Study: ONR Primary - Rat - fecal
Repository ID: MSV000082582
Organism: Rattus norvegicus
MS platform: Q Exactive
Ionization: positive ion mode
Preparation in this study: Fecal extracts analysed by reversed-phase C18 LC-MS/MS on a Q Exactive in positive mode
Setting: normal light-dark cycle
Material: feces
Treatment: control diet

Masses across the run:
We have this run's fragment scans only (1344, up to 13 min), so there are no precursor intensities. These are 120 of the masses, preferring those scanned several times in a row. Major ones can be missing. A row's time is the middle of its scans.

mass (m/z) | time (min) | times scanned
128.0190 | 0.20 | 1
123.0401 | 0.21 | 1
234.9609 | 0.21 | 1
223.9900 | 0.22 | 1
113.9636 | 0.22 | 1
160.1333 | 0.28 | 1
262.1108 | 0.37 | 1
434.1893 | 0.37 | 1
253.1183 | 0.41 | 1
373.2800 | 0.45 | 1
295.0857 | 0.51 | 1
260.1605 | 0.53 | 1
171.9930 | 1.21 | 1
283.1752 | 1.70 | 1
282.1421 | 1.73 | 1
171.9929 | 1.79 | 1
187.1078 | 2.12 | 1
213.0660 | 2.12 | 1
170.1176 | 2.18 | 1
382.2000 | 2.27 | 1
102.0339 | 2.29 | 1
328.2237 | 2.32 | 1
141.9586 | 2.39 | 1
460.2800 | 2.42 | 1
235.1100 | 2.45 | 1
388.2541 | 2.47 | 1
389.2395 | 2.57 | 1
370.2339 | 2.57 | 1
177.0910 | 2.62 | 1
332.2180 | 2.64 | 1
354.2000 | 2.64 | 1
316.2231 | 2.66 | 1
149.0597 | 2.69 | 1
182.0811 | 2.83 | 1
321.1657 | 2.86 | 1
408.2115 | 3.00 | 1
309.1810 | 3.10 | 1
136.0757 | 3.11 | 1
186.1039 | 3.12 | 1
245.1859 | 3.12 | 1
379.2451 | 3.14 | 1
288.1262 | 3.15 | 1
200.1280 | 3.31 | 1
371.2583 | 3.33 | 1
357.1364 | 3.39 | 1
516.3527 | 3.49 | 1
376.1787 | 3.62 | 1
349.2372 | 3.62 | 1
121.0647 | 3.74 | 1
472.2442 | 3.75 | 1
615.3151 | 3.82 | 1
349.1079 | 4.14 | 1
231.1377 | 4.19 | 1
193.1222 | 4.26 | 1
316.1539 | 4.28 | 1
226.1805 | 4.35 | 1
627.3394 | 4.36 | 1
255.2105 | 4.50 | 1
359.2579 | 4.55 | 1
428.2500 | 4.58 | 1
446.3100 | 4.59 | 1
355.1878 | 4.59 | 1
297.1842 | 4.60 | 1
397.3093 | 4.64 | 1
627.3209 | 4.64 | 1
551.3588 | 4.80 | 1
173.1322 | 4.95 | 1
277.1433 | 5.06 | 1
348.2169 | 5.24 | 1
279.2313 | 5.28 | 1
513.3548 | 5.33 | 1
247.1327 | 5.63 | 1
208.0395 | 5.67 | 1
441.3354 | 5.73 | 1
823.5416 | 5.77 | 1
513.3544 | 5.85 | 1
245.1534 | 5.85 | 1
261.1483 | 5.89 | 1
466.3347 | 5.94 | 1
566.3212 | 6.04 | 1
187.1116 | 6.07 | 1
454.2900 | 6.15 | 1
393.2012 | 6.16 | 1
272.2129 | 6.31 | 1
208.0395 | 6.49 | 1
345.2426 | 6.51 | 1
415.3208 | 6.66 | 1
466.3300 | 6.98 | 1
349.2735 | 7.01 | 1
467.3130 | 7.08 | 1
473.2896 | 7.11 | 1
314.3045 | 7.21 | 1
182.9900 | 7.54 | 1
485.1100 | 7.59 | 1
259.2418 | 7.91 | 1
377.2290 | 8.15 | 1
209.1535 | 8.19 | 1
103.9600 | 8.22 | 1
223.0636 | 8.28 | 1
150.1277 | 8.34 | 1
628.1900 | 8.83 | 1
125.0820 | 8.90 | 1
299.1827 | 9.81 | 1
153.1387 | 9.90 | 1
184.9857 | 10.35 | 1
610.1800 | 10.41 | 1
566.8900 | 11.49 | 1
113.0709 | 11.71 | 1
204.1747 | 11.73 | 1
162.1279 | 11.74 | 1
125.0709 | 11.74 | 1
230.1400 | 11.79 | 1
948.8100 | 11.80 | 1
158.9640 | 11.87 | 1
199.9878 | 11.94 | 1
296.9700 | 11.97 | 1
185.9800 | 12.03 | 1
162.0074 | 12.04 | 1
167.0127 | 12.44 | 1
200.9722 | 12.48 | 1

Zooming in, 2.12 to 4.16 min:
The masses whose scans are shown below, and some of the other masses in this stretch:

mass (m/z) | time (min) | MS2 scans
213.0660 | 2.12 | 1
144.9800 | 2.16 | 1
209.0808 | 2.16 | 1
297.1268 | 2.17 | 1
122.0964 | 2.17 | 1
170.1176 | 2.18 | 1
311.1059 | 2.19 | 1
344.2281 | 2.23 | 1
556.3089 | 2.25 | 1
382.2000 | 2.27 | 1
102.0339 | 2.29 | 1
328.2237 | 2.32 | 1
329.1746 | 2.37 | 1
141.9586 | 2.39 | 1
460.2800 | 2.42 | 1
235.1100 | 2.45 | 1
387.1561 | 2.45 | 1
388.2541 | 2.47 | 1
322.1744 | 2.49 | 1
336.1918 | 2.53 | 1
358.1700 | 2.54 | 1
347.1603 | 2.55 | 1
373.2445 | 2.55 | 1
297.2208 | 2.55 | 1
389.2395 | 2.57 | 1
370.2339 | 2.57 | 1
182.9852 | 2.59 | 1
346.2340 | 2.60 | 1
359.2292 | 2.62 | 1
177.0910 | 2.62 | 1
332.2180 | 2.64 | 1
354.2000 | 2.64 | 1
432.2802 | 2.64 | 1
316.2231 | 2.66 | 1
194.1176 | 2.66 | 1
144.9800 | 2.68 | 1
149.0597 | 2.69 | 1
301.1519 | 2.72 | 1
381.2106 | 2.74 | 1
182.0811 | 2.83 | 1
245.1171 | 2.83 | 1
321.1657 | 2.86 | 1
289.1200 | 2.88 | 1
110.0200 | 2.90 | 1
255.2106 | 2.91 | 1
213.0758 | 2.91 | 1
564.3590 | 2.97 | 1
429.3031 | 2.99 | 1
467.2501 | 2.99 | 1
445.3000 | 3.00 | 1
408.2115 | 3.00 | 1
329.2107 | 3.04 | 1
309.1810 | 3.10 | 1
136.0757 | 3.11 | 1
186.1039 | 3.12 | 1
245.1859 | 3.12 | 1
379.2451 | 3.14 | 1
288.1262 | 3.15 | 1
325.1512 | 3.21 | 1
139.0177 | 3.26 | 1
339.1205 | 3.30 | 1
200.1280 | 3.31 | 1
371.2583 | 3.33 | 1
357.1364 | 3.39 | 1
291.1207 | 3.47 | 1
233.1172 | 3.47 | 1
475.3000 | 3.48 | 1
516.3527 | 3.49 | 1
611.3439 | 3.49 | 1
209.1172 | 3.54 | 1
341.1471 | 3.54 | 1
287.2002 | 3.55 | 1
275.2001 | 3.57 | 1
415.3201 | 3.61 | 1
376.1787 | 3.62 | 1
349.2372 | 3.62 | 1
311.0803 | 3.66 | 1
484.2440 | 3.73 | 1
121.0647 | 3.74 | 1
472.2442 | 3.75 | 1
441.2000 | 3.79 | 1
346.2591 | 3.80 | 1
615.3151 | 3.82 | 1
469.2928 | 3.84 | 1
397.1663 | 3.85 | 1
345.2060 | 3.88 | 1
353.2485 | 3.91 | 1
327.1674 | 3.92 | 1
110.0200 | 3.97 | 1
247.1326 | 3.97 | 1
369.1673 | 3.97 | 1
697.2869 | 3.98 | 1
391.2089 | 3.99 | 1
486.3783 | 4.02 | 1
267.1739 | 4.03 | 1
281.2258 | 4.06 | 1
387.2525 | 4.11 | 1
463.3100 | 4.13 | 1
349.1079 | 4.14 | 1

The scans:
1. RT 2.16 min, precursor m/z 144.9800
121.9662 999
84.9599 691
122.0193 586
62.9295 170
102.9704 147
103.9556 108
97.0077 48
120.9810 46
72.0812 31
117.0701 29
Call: Reads as inorganic or metal-containing ion. Estimated probability 0.80.

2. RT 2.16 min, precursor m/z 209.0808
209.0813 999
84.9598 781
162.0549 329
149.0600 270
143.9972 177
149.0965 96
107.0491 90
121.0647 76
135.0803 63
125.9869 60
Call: Ion formula probably C11H13O4+. This scan alone may not settle the call.

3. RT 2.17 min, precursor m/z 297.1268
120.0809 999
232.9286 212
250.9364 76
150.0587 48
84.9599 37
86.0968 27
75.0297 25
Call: Likely H-Phe-Met-OH, CSCCC(NC(=O)C(N)Cc1ccccc1)C(=O)O or a close isomer (C14H20N2O3S, [M+H]+). Estimated probability 0.74. Class: Carboxylic acids and derivatives.
Peaks: 120.0809 = C8H10N+; 150.0587 = C5H12NO2S+

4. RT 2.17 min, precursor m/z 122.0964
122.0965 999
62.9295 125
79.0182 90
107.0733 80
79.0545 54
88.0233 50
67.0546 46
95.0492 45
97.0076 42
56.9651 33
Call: Likely formula C8H11N ([M+H]+, ion C8H12N+).

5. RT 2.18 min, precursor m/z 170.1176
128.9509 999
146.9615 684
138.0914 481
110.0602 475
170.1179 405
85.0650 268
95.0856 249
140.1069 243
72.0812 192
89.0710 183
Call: Likely formula C9H15NO2 ([M+H]+, ion C9H16NO2+). Estimated probability 0.75.
Peaks: 72.0812 = C4H10N+ loss of C5H6O2; 85.0650 = C5H9O+ loss of C4H7NO; 95.0856 = C7H11+ loss of C2H5NO2; 110.0602 = C6H8NO+ loss of C3H8O; 138.0914 = C8H12NO+ loss of CH4O; 140.1069 = C8H14NO+ loss of CH2O; 170.1179 = precursor

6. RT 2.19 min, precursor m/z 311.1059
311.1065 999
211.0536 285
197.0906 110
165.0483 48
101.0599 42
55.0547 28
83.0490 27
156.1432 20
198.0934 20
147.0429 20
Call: Neutral losses: C6H10O4 to 165.0483. Small ions: 101.0599 C5H9O2+, 83.0490 C5H7O+, 55.0547 C4H7+.

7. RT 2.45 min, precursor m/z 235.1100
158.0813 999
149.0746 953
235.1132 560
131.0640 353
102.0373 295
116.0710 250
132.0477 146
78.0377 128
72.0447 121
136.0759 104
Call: Ranked ion formulas (unconfirmed): C9H19N2O3S+ 0.33. Small ions: 158.0813 C7H12NO3+, 116.0710 C5H10NO2+, 72.0447 C3H6NO+.

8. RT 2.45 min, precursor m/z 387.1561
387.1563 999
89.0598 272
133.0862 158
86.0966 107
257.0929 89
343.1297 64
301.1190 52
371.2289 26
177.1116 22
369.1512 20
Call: Ranked ion formulas (unconfirmed): C20H23N2O6+ 0.19. Small ions: 133.0862 C6H13O3+, 89.0598 C4H9O2+, 86.0966 C5H12N+. Commonly read as 133.0862 (polyethylene glycol unit), 89.0598 (polyethylene glycol unit), 86.0966 (leucine or isoleucine immonium), though other structures fit.

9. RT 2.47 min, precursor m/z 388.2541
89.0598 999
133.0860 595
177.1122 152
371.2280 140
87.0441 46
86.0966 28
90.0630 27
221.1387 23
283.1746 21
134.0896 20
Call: [M+NH4]+ of C16H34O9, probably Octaethylene glycol, OCCOCCOCCOCCOCCOCCOCCOCCO. Estimated probability 0.90. Class: Organooxygen compounds.
Peaks: 87.0441 = C4H7O2+; 89.0598 = C4H9O2+; 133.0860 = C6H13O3+; 177.1122 = C8H17O4+; 371.2280 = C16H35O9+ loss of NH3
Ranked candidates for C16H34O9 [M+NH4]+: Octaethylene glycol, OCCOCCOCCOCCOCCOCCOCCOCCO (0.90); something else (0.10)

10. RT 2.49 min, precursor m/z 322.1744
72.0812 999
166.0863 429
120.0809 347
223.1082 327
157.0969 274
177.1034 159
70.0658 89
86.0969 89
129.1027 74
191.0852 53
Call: Likely Val-Gly-Phe, CC(C)C(N)C(=O)NCC(=O)NC(Cc1ccccc1)C(=O)O or a close isomer (C16H23N3O4, [M+H]+). Estimated probability 0.73. Class: Polypeptides.
Peaks: 70.0658 = C4H8N+; 72.0812 = C4H10N+; 86.0969 = C5H12N+; 120.0809 = C8H10N+; 129.1027 = C6H13N2O+; 157.0969 = C7H13N2O2+; 166.0863 = C9H12NO2+; 177.1034 = C10H13N2O+; 191.0852 = C15H11+; 223.1082 = C11H15N2O3+ loss of C5H9NO

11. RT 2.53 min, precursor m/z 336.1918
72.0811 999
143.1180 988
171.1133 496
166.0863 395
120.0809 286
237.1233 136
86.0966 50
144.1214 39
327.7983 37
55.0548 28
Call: [M+H]+ of C17H25N3O4; a weak lead is Ala-Val-Phe, CC(N)C(=O)NC(C(=O)NC(Cc1ccccc1)C(=O)O)C(C)C or something close to it. Estimated probability 0.53. Class: Polypeptides.
Peaks: 72.0811 = C4H10N+; 86.0966 = C5H12N+; 120.0809 = C8H10N+; 143.1180 = C7H15N2O+; 166.0863 = C9H12NO2+; 171.1133 = C8H15N2O2+; 237.1233 = C12H17N2O3+ loss of C5H9NO
Ranked candidates for C17H25N3O4 [M+H]+: Ala-Val-Phe, CC(N)C(=O)NC(C(=O)NC(Cc1ccccc1)C(=O)O)C(C)C (0.25); Val-Ala-Phe, CC(NC(=O)C(N)C(C)C)C(=O)NC(Cc1ccccc1)C(=O)O (0.07); something else (0.68)

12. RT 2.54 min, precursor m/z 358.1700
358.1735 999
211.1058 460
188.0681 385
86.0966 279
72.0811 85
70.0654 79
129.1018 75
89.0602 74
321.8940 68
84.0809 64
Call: Small ions: 89.0602 C4H9O2+, 86.0966 C5H12N+, 84.0809 C5H10N+, 72.0811 C4H10N+, 70.0654 C4H8N+. Commonly read as 89.0602 (polyethylene glycol unit), 86.0966 (leucine or isoleucine immonium), 70.0654 (proline immonium), though other structures fit.

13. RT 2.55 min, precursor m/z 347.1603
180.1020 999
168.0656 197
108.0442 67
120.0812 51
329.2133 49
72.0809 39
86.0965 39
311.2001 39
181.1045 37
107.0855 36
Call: Ion formula probably C18H23N2O5+. This scan alone may not settle the call. Estimated probability 0.69.
Peaks: 108.0442 = C6H6NO+; 120.0812 = C8H10N+; 168.0656 = C8H10NO3+; 180.1020 = C10H14NO2+

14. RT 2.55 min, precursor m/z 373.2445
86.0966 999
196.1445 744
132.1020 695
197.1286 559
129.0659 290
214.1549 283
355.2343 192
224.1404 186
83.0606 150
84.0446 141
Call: Likely formula C17H32N4O5 ([M+H]+, ion C17H33N4O5+). Estimated probability 0.99.
Peaks: 83.0606 = C4H7N2+; 84.0446 = C4H6NO+; 86.0966 = C5H12N+; 129.0659 = C5H9N2O2+; 132.1020 = C6H14NO2+; 196.1445 = C10H18N3O+; 197.1286 = C10H17N2O2+; 214.1549 = C10H20N3O2+; 224.1404 = C11H18N3O2+; 355.2343 = C17H31N4O4+ loss of H2O
Ranked candidates for C17H32N4O5 [M+H]+: Gln-Ile-Leu, CCC(C)C(NC(=O)C(N)CCC(N)=O)C(=O)NC(CC(C)C)C(=O)O (0.13); Gln-Leu-Leu, CC(C)CC(NC(=O)C(CC(C)C)NC(=O)C(N)CCC(N)=O)C(=O)O (0.12); Gln-Leu-Ile, CCC(C)C(NC(=O)C(CC(C)C)NC(=O)C(N)CCC(N)=O)C(=O)O (0.08); Gln-Ile-Ile, CCC(C)C(NC(=O)C(NC(=O)C(N)CCC(N)=O)C(C)CC)C(=O)O (0.06); something else (0.61)

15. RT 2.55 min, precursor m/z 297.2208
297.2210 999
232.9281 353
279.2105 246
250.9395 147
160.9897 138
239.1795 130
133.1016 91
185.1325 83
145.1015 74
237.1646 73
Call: Neutral losses: H2O to 279.2105. Small ions: 145.1015 C11H13+, 133.1016 C10H13+.

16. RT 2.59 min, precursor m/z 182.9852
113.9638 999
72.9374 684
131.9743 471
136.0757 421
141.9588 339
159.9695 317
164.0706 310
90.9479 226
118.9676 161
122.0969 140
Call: Reads as inorganic or metal-containing ion. Estimated probability 0.80.

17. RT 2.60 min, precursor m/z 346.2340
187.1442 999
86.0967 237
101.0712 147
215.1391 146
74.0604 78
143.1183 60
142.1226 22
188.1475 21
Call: Likely formula C16H31N3O5 ([M+H]+, ion C16H32N3O5+). Estimated probability 0.97. Class: Polypeptides.
Peaks: 74.0604 = C3H8NO+; 86.0967 = C5H12N+; 101.0712 = C4H9N2O+; 143.1183 = C7H15N2O+; 187.1442 = C9H19N2O2+; 215.1391 = C10H19N2O3+
Ranked candidates for C16H31N3O5 [M+H]+: Thr-Ile-Ile, CCC(C)C(NC(=O)C(NC(=O)C(N)C(C)O)C(C)CC)C(=O)O (0.13); Thr-Ile-Leu, CCC(C)C(NC(=O)C(N)C(C)O)C(=O)NC(CC(C)C)C(=O)O (0.07); Thr-Leu-Ile, CCC(C)C(NC(=O)C(CC(C)C)NC(=O)C(N)C(C)O)C(=O)O (0.05); something else (0.75)

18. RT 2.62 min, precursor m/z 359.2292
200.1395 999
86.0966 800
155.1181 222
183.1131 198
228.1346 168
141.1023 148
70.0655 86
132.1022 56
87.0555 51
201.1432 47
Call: [M+H]+ of C16H30N4O5; a weak lead is Asn-Leu-Ile, CCC(C)C(NC(=O)C(CC(C)C)NC(=O)C(N)CC(N)=O)C(=O)O or something close to it. Estimated probability 0.52. Class: Polypeptides.
Peaks: 70.0655 = C4H8N+; 86.0966 = C5H12N+; 87.0555 = C3H7N2O+; 132.1022 = C6H14NO2+; 141.1023 = C7H13N2O+; 155.1181 = C8H15N2O+; 183.1131 = C9H15N2O2+; 200.1395 = C9H18N3O2+; 228.1346 = C10H18N3O3+

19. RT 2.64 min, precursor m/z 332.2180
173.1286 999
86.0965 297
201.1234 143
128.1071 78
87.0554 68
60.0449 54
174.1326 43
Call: Likely formula C15H29N3O5 ([M+H]+, ion C15H30N3O5+). Estimated probability 1.00. Class: Carboxylic acids and derivatives.
Peaks: 60.0449 = C2H6NO+; 86.0965 = C5H12N+; 87.0554 = C3H7N2O+; 128.1071 = C7H14NO+; 173.1286 = C8H17N2O2+; 201.1234 = C9H17N2O3+
Ranked candidates for C15H29N3O5 [M+H]+: Ser-Ile-Ile, CCC(C)C(NC(=O)C(NC(=O)C(N)CO)C(C)CC)C(=O)O (0.16); Ser-Ile-Leu, CCC(C)C(NC(=O)C(N)CO)C(=O)NC(CC(C)C)C(=O)O (0.10); Ser-Leu-Leu, CC(C)CC(NC(=O)C(CC(C)C)NC(=O)C(N)CO)C(=O)O (0.04); Ser-Leu-Ile, CCC(C)C(NC(=O)C(CC(C)C)NC(=O)C(N)CO)C(=O)O (0.04); something else (0.66)

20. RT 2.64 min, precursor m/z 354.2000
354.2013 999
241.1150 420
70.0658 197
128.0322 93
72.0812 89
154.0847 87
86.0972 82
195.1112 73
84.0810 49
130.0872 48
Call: Elutes with scan 19, and the two masses fit one molecule, C15H29N3O5, as [M+H]+ there and [M+Na]+ here. That would make the ion C15H29N3NaO5+.
Peaks: 70.0658 = C4H8N+; 72.0812 = C4H10N+; 84.0810 = C5H10N+; 86.0972 = C5H12N+; 128.0322 = C3H7NNaO3+; 130.0872 = C6H12NO2+; 154.0847 = C6H13NNaO2+; 195.1112 = C8H16N2NaO2+; 354.2013 = precursor
Ranked candidates for C15H29N3O5 [M+Na]+: Ile-Ser-Ile, CCC(C)C(N)C(=O)NC(CO)C(=O)NC(C(=O)O)C(C)CC (0.12); something else (0.88)

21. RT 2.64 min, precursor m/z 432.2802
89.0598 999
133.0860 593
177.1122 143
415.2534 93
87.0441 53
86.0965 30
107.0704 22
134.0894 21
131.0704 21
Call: [M+NH4]+ of C18H38O10, probably Nonaethylene glycol, OCCOCCOCCOCCOCCOCCOCCOCCOCCO. Estimated probability 0.88. Class: Organooxygen compounds.
Peaks: 87.0441 = C4H7O2+; 89.0598 = C4H9O2+; 133.0860 = C6H13O3+; 177.1122 = C8H17O4+; 415.2534 = C18H39O10+ loss of NH3
Ranked candidates for C18H38O10 [M+NH4]+: Nonaethylene glycol, OCCOCCOCCOCCOCCOCCOCCOCCOCCO (0.88); something else (0.12)

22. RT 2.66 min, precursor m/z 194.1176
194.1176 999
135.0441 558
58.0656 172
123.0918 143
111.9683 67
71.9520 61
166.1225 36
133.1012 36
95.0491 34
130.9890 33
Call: [M]+ of C11H16NO2; a weak lead is (4-carboxyphenyl)methyl-trimethylazanium, C[N+](C)(C)Cc1ccc(C(=O)O)cc1 or something close to it. Estimated probability 0.51.
Peaks: 58.0656 = C3H8N+; 95.0491 = C6H7O+ loss of C5H9NO; 133.1012 = C10H13+ loss of CH3NO2; 135.0441 = C8H7O2+ loss of C3H9N; 166.1225 = C10H16NO+ loss of CO; 194.1176 = precursor
Ranked candidates for C11H16NO2 [M]+: (4-carboxyphenyl)methyl-trimethylazanium, C[N+](C)(C)Cc1ccc(C(=O)O)cc1 (0.45); (3-carboxyphenyl)methyl-trimethylazanium, C[N+](C)(C)Cc1cccc(C(=O)O)c1 (0.06); something else (0.49)

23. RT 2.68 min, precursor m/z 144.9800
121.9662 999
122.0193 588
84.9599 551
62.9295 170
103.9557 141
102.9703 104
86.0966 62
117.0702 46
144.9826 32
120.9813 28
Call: Reads as inorganic or metal-containing ion. Estimated probability 0.80.

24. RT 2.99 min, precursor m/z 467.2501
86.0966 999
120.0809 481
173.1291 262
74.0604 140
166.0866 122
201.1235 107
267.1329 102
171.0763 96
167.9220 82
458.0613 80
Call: Ion formula probably C22H35N4O7+. Estimated probability 0.61.
Peaks: 74.0604 = C3H8NO+; 86.0966 = C5H12N+; 120.0809 = C8H10N+; 166.0866 = C9H12NO2+; 171.0763 = C7H11N2O3+; 173.1291 = C8H17N2O2+; 201.1235 = C9H17N2O3+

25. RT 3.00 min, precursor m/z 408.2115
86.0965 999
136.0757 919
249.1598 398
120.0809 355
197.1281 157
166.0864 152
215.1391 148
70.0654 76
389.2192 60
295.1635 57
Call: Likely formula C20H29N3O6 ([M+H]+, ion C20H30N3O6+). Estimated probability 0.97. Class: Polypeptides.
Peaks: 70.0654 = C4H8N+; 86.0965 = C5H12N+; 120.0809 = C8H10N+; 136.0757 = C8H10NO+; 166.0864 = C9H12NO2+; 197.1281 = C10H17N2O2+; 215.1391 = C10H19N2O3+; 249.1598 = C14H21N2O2+
Ranked candidates for C20H29N3O6 [M+H]+: Glu-Leu-Phe, CC(C)CC(NC(=O)C(N)CCC(=O)O)C(=O)NC(Cc1ccccc1)C(=O)O (0.08); Glu-Ile-Phe, CCC(C)C(NC(=O)C(N)CCC(=O)O)C(=O)NC(Cc1ccccc1)C(=O)O (0.03); something else (0.89)

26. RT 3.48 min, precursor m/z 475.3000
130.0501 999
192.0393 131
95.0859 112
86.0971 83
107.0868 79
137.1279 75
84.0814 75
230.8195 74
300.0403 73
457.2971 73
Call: Small ions: 130.0501 C5H8NO3+, 95.0859 C7H11+, 86.0971 C5H12N+, 84.0814 C5H10N+.

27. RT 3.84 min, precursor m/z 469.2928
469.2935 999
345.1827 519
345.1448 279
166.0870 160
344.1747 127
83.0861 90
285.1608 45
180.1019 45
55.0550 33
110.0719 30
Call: Small ions: 166.0870 C9H12NO2+, 83.0861 C6H11+, 55.0550 C4H7+.

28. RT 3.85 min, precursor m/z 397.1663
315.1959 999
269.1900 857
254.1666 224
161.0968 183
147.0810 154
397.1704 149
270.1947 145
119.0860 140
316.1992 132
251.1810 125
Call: Small ions: 119.0860 C9H11+.

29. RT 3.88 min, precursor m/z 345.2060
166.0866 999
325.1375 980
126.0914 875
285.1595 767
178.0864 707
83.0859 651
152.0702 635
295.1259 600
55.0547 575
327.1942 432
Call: Ion formula C21H29O4+; adduct and structure open. This scan alone may not settle the call.

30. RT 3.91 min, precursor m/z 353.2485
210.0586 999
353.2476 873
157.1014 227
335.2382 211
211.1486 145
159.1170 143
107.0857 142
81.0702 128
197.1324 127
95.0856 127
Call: Ion formula C24H33O2+; adduct and structure open. This scan alone may not settle the call. Estimated probability 0.93.
Peaks: 81.0702 = C6H9+; 95.0856 = C7H11+; 107.0857 = C8H11+; 157.1014 = C12H13+; 159.1170 = C12H15+; 197.1324 = C15H17+; 211.1486 = C16H19+; 335.2382 = C24H31O+ loss of H2O; 353.2476 = precursor

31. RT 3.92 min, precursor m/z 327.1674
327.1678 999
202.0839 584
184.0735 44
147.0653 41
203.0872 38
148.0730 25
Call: Ion formula probably C17H24N2NaO3+. Estimated probability 0.69.
Peaks: 148.0730 = C7H11NNaO+; 202.0839 = C10H13NNaO2+; 327.1678 = precursor

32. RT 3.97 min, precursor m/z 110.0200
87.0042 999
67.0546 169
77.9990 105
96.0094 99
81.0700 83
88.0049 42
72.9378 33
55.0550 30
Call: Reads as inorganic or metal-containing ion. This scan alone may not settle the call. Estimated probability 0.90.

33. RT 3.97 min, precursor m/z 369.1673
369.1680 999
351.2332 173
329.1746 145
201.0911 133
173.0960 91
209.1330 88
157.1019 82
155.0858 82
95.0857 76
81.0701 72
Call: Likely formula C20H26O5 ([M+Na]+, ion C20H26NaO5+). Another ion of the same compound would help confirm this. Estimated probability 0.81.
Peaks: 81.0701 = C6H9+; 95.0857 = C7H11+; 155.0858 = C12H11+; 157.1019 = C12H13+; 173.0960 = C12H13O+; 201.0911 = C13H13O2+; 209.1330 = C16H17+; 329.1746 = C20H25O4+ loss of HNaO; 369.1680 = precursor

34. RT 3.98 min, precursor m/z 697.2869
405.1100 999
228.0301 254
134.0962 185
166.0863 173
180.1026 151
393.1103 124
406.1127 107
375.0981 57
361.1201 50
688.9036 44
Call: Ranked ion formulas (unconfirmed): C38H41N4O9+ 0.09. Small ions: 134.0962 C9H12N+.

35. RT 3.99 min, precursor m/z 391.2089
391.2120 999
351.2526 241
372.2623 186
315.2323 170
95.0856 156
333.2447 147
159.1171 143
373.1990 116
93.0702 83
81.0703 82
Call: Likely formula C20H32O6 ([M+Na]+, ion C20H32NaO6+). This scan alone may not settle the call. Estimated probability 0.88.
Peaks: 81.0703 = C6H9+; 93.0702 = C7H9+; 95.0856 = C7H11+; 159.1171 = C12H15+; 373.1990 = C20H30NaO5+ loss of H2O; 391.2120 = precursor

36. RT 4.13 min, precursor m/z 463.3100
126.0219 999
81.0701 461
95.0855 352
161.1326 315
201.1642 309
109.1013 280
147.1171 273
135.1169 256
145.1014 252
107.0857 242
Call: Ranked ion formulas (unconfirmed): C25H43N4O2S+ 0.17. Small ions: 161.1326 C12H17+, 147.1171 C11H15+, 145.1014 C11H13+, 135.1169 C10H15+, 109.1013 C8H13+, 107.0857 C8H11+, 95.0855 C7H11+, 81.0701 C6H9+.

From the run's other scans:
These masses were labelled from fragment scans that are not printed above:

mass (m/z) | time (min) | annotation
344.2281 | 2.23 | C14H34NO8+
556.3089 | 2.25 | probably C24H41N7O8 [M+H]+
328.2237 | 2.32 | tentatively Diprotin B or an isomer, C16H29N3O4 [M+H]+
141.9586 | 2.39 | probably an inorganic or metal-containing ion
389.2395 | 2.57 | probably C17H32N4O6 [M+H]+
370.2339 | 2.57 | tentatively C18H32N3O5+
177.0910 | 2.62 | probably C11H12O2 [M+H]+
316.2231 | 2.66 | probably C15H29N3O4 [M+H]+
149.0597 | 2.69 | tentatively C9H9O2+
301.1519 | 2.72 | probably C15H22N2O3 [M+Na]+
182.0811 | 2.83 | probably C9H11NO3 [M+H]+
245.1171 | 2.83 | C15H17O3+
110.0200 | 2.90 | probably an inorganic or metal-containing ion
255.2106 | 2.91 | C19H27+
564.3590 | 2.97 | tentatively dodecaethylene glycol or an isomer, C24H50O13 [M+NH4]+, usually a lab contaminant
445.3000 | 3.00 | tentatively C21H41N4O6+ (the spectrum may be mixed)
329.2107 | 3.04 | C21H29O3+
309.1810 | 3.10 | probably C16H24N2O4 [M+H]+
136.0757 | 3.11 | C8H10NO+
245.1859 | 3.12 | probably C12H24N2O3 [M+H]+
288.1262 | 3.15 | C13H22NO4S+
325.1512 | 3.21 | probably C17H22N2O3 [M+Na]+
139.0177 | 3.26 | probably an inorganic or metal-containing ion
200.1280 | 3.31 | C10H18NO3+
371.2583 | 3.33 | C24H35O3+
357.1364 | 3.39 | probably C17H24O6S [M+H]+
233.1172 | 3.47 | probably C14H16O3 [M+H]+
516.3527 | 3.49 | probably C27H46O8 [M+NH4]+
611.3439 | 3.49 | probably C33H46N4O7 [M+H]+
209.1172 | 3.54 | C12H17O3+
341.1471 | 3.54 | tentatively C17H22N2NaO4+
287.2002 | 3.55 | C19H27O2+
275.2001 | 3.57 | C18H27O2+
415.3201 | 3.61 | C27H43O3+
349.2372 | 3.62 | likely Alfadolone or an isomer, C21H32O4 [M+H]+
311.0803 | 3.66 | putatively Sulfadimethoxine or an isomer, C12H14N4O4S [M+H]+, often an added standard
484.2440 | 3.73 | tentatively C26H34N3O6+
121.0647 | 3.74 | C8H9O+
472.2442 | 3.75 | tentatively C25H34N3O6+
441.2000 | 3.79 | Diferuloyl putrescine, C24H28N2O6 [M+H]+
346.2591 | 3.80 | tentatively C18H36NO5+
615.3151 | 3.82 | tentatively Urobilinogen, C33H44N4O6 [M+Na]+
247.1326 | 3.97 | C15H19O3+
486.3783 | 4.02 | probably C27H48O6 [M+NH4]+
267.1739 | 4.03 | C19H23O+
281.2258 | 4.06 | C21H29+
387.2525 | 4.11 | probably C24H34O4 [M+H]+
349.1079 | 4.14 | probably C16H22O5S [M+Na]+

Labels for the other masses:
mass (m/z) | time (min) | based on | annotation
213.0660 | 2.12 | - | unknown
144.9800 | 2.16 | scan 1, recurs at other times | probably an inorganic or metal-containing ion (perhaps background, or a peak's tail)
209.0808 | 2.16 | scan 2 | tentatively C11H13O4+
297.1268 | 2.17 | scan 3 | likely H-Phe-Met-OH or an isomer, C14H20N2O3S [M+H]+
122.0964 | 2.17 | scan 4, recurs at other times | probably C8H11N [M+H]+ (perhaps background, or a peak's tail)
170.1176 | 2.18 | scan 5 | probably C9H15NO2 [M+H]+
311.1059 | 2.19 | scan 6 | unknown
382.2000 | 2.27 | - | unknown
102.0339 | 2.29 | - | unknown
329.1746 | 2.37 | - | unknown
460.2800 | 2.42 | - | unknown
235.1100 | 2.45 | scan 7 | unknown
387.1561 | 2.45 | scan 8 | unknown
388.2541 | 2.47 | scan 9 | likely Octaethylene glycol, C16H34O9 [M+NH4]+, usually a lab contaminant
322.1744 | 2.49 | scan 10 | likely Val-Gly-Phe or an isomer, C16H23N3O4 [M+H]+
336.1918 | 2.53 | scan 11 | tentatively Ala-Val-Phe or an isomer, C17H25N3O4 [M+H]+
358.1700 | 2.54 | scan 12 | unknown
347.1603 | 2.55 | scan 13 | tentatively C18H23N2O5+
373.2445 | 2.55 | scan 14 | probably C17H32N4O5 [M+H]+
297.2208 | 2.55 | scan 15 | unknown
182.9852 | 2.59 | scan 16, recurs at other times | probably an inorganic or metal-containing ion (perhaps background, or a peak's tail)
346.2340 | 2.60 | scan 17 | probably C16H31N3O5 [M+H]+
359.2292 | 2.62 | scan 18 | tentatively Asn-Leu-Ile or an isomer, C16H30N4O5 [M+H]+
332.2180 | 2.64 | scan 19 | probably C15H29N3O5 [M+H]+
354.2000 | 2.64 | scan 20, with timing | probably [M+Na]+ of the molecule that gives 332.2180 (C15H29N3O5)
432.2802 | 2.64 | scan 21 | likely Nonaethylene glycol, C18H38O10 [M+NH4]+, usually a lab contaminant
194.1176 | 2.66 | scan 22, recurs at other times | tentatively (4-carboxyphenyl)methyl-trimethylazanium or an isomer, C11H16NO2 [M]+, usually a lab contaminant (perhaps background, or a peak's tail)
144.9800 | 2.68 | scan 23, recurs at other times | probably an inorganic or metal-containing ion (perhaps background, or a peak's tail)
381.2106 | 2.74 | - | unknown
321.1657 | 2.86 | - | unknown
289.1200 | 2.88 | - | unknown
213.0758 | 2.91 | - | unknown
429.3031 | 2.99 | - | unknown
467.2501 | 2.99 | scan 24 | tentatively C22H35N4O7+
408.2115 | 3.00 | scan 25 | probably C20H29N3O6 [M+H]+
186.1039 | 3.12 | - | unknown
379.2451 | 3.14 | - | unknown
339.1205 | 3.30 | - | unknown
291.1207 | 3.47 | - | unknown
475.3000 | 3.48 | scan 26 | unknown
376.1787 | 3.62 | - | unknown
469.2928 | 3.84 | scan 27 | unknown
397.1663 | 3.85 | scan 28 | unknown
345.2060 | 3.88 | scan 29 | probably C21H29O4+
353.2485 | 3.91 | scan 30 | probably C24H33O2+
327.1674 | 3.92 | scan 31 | tentatively C17H24N2NaO3+
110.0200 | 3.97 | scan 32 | probably an inorganic or metal-containing ion
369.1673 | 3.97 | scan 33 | probably C20H26O5 [M+Na]+
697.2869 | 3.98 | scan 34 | unknown
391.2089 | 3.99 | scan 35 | probably C20H32O6 [M+Na]+
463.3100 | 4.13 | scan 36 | unknown

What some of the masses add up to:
- At 2.64 min, 2 masses probably come from one molecule, C15H29N3O5: 332.2180 [M+H]+ and 354.2000 [M+Na]+.